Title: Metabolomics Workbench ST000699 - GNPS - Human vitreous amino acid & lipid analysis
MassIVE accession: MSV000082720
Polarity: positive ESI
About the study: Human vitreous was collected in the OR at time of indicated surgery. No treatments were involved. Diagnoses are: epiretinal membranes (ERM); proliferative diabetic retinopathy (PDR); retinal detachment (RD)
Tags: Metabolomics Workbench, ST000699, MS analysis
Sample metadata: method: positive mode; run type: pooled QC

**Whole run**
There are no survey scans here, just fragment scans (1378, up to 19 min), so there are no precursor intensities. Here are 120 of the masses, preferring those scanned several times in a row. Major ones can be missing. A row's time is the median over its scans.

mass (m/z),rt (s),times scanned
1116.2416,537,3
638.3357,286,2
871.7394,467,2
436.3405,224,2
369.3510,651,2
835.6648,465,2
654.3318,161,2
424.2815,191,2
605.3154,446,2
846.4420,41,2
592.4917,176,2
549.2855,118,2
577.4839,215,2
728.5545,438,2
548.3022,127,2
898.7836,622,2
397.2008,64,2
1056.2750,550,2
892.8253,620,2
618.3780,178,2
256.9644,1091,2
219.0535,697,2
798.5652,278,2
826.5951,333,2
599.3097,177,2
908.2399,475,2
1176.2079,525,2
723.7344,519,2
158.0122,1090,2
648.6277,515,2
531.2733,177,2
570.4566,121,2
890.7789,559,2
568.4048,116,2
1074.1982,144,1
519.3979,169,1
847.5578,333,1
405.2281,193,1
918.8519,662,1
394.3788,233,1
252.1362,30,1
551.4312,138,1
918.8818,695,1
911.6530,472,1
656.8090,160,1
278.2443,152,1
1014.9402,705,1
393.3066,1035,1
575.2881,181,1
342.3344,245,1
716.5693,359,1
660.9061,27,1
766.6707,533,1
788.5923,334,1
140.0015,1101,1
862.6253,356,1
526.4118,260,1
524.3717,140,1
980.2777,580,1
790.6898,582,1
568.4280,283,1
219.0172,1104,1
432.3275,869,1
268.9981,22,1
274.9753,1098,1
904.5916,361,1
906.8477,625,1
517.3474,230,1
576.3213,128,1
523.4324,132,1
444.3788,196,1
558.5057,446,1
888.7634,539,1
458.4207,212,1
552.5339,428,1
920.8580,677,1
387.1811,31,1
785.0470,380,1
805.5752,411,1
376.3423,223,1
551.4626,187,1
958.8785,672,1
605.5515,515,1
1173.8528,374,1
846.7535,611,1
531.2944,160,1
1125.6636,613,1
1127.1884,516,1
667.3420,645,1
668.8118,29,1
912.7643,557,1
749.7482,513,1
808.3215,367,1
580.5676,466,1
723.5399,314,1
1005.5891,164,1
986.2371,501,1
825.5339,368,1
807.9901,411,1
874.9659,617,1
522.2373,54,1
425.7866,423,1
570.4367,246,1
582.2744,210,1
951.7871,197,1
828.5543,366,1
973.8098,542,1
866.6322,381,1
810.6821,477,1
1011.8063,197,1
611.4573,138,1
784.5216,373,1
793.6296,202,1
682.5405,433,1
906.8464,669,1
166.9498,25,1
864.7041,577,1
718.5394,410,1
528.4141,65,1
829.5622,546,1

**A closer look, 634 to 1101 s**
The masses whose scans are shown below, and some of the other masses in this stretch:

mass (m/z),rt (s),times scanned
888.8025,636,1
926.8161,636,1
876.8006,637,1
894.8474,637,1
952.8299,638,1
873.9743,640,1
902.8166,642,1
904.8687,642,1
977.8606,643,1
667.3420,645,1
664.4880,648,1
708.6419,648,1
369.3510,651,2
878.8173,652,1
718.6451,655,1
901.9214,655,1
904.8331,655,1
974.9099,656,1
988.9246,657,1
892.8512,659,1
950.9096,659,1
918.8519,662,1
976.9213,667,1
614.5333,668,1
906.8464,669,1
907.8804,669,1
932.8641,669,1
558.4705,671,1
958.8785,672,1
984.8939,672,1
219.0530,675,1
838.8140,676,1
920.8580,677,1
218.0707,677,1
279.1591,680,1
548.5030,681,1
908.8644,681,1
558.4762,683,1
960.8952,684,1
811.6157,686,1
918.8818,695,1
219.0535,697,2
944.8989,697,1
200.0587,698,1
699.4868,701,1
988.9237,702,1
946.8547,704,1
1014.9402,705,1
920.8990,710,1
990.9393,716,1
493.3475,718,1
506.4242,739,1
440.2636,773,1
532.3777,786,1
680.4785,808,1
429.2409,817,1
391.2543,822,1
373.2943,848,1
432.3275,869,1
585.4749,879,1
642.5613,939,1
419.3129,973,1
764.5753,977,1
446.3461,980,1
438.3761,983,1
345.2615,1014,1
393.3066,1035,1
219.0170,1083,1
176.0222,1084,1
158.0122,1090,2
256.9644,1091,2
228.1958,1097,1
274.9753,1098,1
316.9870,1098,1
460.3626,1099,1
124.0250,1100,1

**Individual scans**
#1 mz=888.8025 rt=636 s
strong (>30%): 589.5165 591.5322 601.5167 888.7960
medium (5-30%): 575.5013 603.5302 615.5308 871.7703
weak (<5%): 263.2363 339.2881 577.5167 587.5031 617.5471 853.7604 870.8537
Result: [M+NH4]+ of TG 53:3, C56H102O6 (rule-based lipid annotation). Only the total of carbons and double bonds is known.
Annotated peaks: 888.7960 = C56H106NO6+ (precursor); 601.5167 = C39H69O4+; 591.5322 = C38H71O4+; 589.5165 = C38H69O4+; 587.5031 = C38H67O4+; 577.5167 = C37H69O4+; 575.5013 = C37H67O4+

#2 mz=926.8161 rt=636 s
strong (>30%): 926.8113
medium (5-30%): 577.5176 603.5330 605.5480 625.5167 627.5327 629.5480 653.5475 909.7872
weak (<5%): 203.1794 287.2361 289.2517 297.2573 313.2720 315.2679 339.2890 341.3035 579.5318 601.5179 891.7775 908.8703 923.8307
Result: triacylglycerol; TG 56:5; C59H104O6; [M+NH4]+. Only the total of carbons and double bonds is known.
Annotated peaks: 926.8113 = C59H108NO6+ (precursor); 909.7872 = C59H105O6+ (NH3 lost); 891.7775 = C59H103O5+ (H2O + NH3 lost); 653.5475 = C43H73O4+; 629.5480 = C41H73O4+; 627.5327 = C41H71O4+; 625.5167 = C41H69O4+; 605.5480 = C39H73O4+; 603.5330 = C39H71O4+; 601.5179 = C39H69O4+; 579.5318 = C37H71O4+; 577.5176 = C37H69O4+; 341.3035 = C21H41O3+; 339.2890 = C21H39O3+; 315.2679 = C22H35O+; 297.2573 = C22H33+; 289.2517 = C20H33O+; 287.2361 = C20H31O+; 203.1794 = C15H23+

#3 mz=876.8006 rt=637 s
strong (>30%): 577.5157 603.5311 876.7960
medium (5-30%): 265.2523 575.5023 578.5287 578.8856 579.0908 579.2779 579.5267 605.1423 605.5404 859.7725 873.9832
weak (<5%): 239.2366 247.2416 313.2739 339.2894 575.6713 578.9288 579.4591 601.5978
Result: Lipid: TG 52:2 (C55H102O6, [M+NH4]+).
Annotated peaks: 876.7960 = C55H106NO6+ (precursor); 859.7725 = C55H103O6+ (NH3 lost); 575.5023 = C37H67O4+; 339.2894 = C21H39O3+; 265.2523 = C18H33O+

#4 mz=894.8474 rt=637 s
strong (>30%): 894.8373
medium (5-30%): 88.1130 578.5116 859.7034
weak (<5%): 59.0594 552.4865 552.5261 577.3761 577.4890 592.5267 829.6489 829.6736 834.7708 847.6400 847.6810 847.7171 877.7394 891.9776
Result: Tentative composition C56H112NO6+.

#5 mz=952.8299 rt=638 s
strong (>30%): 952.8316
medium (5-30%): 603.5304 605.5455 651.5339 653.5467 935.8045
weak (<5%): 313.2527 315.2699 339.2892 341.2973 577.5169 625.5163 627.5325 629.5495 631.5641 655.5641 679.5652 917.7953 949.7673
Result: Level 3: TG 58:6 | C61H106O6 | [M+NH4]+.
Annotated peaks: 952.8316 = C61H110NO6+ (precursor); 935.8045 = C61H107O6+ (NH3 lost); 917.7953 = C61H105O5+ (H2O + NH3 lost); 679.5652 = C45H75O4+; 655.5641 = C43H75O4+; 651.5339 = C43H71O4+; 631.5641 = C41H75O4+; 629.5495 = C41H73O4+; 625.5163 = C41H69O4+; 577.5169 = C37H69O4+; 339.2892 = C21H39O3+; 315.2699 = C22H35O+; 313.2527 = C22H33O+

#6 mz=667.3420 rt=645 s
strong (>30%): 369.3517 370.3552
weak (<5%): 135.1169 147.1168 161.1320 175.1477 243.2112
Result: Candidate ion formulas, none certain: C36H52NaO10+, score 0.12.

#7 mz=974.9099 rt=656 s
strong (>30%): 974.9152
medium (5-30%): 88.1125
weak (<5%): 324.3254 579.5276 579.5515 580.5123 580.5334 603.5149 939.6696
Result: Tentative composition C62H120NO6+. Confidence 0.72.
Annotated peaks: 974.9152 = C62H120NO6+ (precursor); 580.5334 = C36H70NO4+; 324.3254 = C21H42NO+

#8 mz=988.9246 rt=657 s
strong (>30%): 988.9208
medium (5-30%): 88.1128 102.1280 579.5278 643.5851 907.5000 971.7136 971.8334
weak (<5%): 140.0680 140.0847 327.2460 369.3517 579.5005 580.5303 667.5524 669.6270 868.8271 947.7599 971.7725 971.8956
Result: Tentative composition C63H122NO6+.

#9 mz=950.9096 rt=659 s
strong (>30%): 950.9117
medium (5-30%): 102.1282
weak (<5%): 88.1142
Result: Tentative composition C60H120NO6+. Confidence 0.82.

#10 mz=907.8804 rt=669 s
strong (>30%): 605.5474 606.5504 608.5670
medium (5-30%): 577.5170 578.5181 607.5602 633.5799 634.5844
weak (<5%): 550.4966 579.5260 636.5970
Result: Tentative composition C57H115N2O5+. Another ion of the same compound would help confirm this.

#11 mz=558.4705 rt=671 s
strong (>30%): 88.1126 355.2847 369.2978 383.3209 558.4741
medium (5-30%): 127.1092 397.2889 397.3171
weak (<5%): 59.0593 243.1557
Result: Tentative composition C32H64NO6+. Confidence 0.66.
Annotated peaks: 558.4741 = C32H64NO6+ (precursor); 355.2847 = C21H39O4+

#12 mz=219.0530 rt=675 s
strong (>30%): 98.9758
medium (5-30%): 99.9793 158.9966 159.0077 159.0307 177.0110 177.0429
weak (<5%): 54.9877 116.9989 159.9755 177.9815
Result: Reads as metal adduct ion. Confidence 0.60.

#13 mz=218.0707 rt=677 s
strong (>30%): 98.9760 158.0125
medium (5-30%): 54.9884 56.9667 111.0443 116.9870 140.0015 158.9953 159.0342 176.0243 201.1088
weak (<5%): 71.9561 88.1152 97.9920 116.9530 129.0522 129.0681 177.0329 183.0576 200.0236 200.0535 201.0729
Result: Reads as calcium adduct ion (CaC7H16NO4+). Confidence 0.62.

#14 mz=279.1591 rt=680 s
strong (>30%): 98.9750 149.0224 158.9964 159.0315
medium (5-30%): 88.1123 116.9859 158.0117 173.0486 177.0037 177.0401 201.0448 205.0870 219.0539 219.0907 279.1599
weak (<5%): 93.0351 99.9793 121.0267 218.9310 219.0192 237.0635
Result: Reads as calcium adduct ion (CaC10H27N2O4+). Confidence 0.73.

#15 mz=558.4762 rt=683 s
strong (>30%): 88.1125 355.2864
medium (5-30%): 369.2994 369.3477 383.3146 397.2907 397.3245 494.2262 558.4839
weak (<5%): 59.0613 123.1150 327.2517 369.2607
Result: Tentative composition C32H64NO6+. Confidence 0.66.
Annotated peaks: 383.3146 = C23H43O4+; 369.2994 = C22H41O4+; 355.2864 = C21H39O4+

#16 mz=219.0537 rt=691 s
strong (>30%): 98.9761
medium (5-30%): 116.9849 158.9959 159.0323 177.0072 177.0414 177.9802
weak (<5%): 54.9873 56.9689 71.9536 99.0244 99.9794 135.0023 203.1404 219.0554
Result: Reads as metal adduct ion. Confidence 0.60.

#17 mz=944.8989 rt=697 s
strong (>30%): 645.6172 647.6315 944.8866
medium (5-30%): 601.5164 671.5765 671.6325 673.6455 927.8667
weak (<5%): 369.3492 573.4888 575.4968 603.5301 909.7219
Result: Tentative composition C61H118NO5+.
Annotated peaks: 671.6325 = C45H83O3+; 647.6315 = C43H83O3+; 645.6172 = C43H81O3+

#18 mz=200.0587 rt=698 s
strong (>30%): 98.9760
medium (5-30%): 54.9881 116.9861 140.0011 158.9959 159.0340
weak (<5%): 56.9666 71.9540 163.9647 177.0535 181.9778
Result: Reads as calcium adduct ion (CaC7H14NO3+). Confidence 0.58.

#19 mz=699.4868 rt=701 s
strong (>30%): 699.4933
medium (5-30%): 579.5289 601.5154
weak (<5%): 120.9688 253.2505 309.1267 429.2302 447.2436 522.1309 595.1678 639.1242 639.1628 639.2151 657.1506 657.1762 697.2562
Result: Candidate ion formulas, none certain: C39H73O6P2+, score 0.19.

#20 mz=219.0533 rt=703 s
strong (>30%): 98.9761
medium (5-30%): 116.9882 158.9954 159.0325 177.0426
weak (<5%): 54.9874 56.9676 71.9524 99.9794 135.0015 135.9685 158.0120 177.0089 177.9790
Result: Reads as metal adduct ion. Confidence 0.60.

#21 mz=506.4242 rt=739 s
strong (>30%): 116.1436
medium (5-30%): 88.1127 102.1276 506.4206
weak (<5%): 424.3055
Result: Small ions: 116.1436 C7H18N+, 102.1276 C6H16N+, 88.1127 C5H14N+. Candidate ion formulas, none certain: C28H60NO4S+, score 0.08.

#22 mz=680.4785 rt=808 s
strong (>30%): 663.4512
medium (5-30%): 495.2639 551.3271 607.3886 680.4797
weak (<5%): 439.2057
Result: Likely Tris(2,4-di-tert-butylphenyl)phosphate, CC(C)(C)c1ccc(OP(=O)(Oc2ccc(C(C)(C)C)cc2C(C)(C)C)Oc2ccc(C(C)(C)C)cc2C(C)(C)C)c(C(C)(C)C)c1 or a close isomer (C42H63O4P, [M+NH4]+). Confidence 0.78. Likely class: Organic phosphoric acids and derivatives.
Annotated peaks: 680.4797 = C42H67NO4P+ (precursor); 663.4512 = C42H64O4P+ (NH3 lost); 607.3886 = C38H56O4P+ (C4H11N lost); 551.3271 = C34H48O4P+; 495.2639 = C30H40O4P+
Structure candidates for C42H63O4P [M+NH4]+, most likely first: Tris(2,4-di-tert-butylphenyl)phosphate, CC(C)(C)c1ccc(OP(=O)(Oc2ccc(C(C)(C)C)cc2C(C)(C)C)Oc2ccc(C(C)(C)C)cc2C(C)(C)C)c(C(C)(C)C)c1, p=0.36; tris(3,5-ditert-butylphenyl) phosphate, CC(C)(C)c1cc(OP(=O)(Oc2cc(C(C)(C)C)cc(C(C)(C)C)c2)Oc2cc(C(C)(C)C)cc(C(C)(C)C)c2)cc(C(C)(C)C)c1, p=0.04; other, p=0.60

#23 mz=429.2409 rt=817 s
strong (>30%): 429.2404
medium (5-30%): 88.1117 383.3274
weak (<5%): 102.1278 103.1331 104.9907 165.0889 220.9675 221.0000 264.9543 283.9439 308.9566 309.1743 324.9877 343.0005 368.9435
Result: Small ions: 102.1278 C6H16N+, 88.1117 C5H14N+.

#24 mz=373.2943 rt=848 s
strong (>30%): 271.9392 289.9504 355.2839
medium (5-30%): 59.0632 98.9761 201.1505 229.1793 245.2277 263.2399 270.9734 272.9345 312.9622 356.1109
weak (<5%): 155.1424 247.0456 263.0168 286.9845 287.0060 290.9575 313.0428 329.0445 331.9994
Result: Tentative composition C21H41O5+. Much of the strong signal is not assigned to this ion.

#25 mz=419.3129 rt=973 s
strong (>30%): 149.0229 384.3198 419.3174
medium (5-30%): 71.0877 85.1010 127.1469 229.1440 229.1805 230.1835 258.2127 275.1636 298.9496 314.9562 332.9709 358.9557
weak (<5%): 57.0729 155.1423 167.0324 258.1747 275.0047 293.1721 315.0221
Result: Ion C26H43O4+, likely [M+H]+ of C26H42O4; structure open.

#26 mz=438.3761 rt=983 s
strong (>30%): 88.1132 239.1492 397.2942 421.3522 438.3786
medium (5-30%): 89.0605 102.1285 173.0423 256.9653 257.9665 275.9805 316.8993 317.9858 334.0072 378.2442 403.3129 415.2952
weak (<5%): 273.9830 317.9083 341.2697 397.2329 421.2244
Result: Losses from the precursor: NH3 to 421.3522. Small ions: 102.1285 C6H16N+, 89.0605 C4H9O2+, 88.1132 C5H14N+.

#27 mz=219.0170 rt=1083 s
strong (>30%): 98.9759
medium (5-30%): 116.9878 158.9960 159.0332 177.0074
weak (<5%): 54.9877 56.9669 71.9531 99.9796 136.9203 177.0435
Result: Reads as metal adduct ion. Confidence 0.66.

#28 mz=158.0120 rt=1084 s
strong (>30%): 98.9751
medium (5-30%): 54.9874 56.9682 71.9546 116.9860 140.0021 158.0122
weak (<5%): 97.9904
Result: Reads as inorganic or metal-containing ion. Confidence 0.80.

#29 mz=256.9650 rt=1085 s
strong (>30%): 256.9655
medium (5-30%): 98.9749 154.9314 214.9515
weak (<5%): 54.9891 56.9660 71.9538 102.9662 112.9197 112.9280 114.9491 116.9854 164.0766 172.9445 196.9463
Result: Reads as inorganic or metal-containing ion. Confidence 0.80.

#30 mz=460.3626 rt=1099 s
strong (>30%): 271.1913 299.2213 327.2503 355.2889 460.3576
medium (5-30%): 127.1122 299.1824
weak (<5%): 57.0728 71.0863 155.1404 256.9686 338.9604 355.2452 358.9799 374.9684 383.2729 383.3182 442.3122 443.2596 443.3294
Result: Candidate ion formulas, none certain: C25H50NO6+, score 0.54. If C25H50NO6+: fragment formulas: 383.3182 C23H43O4+, 299.2213 C17H31O4+, 271.1913 C15H27O4+, 127.1122 C8H15O+.

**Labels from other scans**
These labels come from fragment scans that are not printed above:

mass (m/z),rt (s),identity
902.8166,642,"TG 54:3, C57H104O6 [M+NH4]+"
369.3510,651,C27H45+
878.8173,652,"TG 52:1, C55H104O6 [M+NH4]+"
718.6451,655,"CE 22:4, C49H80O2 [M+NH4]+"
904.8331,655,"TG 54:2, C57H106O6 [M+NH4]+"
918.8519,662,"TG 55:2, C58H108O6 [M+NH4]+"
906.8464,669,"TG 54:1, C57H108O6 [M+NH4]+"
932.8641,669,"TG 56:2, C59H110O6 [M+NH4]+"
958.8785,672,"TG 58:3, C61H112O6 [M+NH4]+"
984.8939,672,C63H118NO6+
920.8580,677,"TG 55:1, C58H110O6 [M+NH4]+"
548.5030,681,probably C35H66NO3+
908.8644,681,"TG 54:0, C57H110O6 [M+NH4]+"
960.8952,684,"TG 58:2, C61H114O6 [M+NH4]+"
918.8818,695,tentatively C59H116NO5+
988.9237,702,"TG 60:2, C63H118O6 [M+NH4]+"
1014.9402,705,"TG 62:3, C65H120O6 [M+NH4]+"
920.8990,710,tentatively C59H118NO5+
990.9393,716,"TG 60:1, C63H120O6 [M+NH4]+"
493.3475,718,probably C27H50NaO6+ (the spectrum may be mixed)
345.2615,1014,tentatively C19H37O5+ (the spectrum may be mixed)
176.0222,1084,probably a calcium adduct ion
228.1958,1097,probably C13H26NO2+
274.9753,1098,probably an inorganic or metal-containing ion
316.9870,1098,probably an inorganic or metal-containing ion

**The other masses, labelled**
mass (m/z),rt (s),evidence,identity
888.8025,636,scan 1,"TG 53:3, C56H102O6 [M+NH4]+"
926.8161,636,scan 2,"TG 56:5, C59H104O6 [M+NH4]+"
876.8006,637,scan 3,"TG 52:2, C55H102O6 [M+NH4]+"
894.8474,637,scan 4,tentatively C56H112NO6+
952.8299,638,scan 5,"TG 58:6, C61H106O6 [M+NH4]+"
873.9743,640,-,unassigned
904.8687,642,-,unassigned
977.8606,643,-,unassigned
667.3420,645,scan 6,unassigned
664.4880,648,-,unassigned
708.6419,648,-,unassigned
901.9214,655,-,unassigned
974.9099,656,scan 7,tentatively C62H120NO6+
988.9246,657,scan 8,tentatively C63H122NO6+
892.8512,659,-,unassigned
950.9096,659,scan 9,tentatively C60H120NO6+
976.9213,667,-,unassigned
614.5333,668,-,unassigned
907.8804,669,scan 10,tentatively C57H115N2O5+
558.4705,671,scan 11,tentatively C32H64NO6+
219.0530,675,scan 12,probably a metal adduct ion
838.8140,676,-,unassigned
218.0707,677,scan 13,probably a calcium adduct ion
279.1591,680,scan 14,probably a calcium adduct ion
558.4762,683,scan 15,tentatively C32H64NO6+
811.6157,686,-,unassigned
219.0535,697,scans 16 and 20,probably a metal adduct ion
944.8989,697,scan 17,tentatively C61H118NO5+
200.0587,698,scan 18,probably a calcium adduct ion
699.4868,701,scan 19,unassigned
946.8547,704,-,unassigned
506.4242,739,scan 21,unassigned
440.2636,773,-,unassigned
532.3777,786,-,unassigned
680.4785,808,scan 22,"likely Tris(2,4-di-tert-butylphenyl)phosphate or an isomer, C42H63O4P [M+NH4]+, usually a lab contaminant"
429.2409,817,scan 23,unassigned
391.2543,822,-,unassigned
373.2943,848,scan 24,tentatively C21H41O5+ (the spectrum may be mixed)
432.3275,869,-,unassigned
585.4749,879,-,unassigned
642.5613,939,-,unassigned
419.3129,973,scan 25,probably C26H42O4 [M+H]+
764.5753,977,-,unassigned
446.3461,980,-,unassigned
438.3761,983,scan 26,unassigned
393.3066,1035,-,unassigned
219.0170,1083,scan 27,probably a metal adduct ion
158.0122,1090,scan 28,probably an inorganic or metal-containing ion
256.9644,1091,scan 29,probably an inorganic or metal-containing ion
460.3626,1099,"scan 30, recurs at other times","unassigned (perhaps background, or a peak's tail)"
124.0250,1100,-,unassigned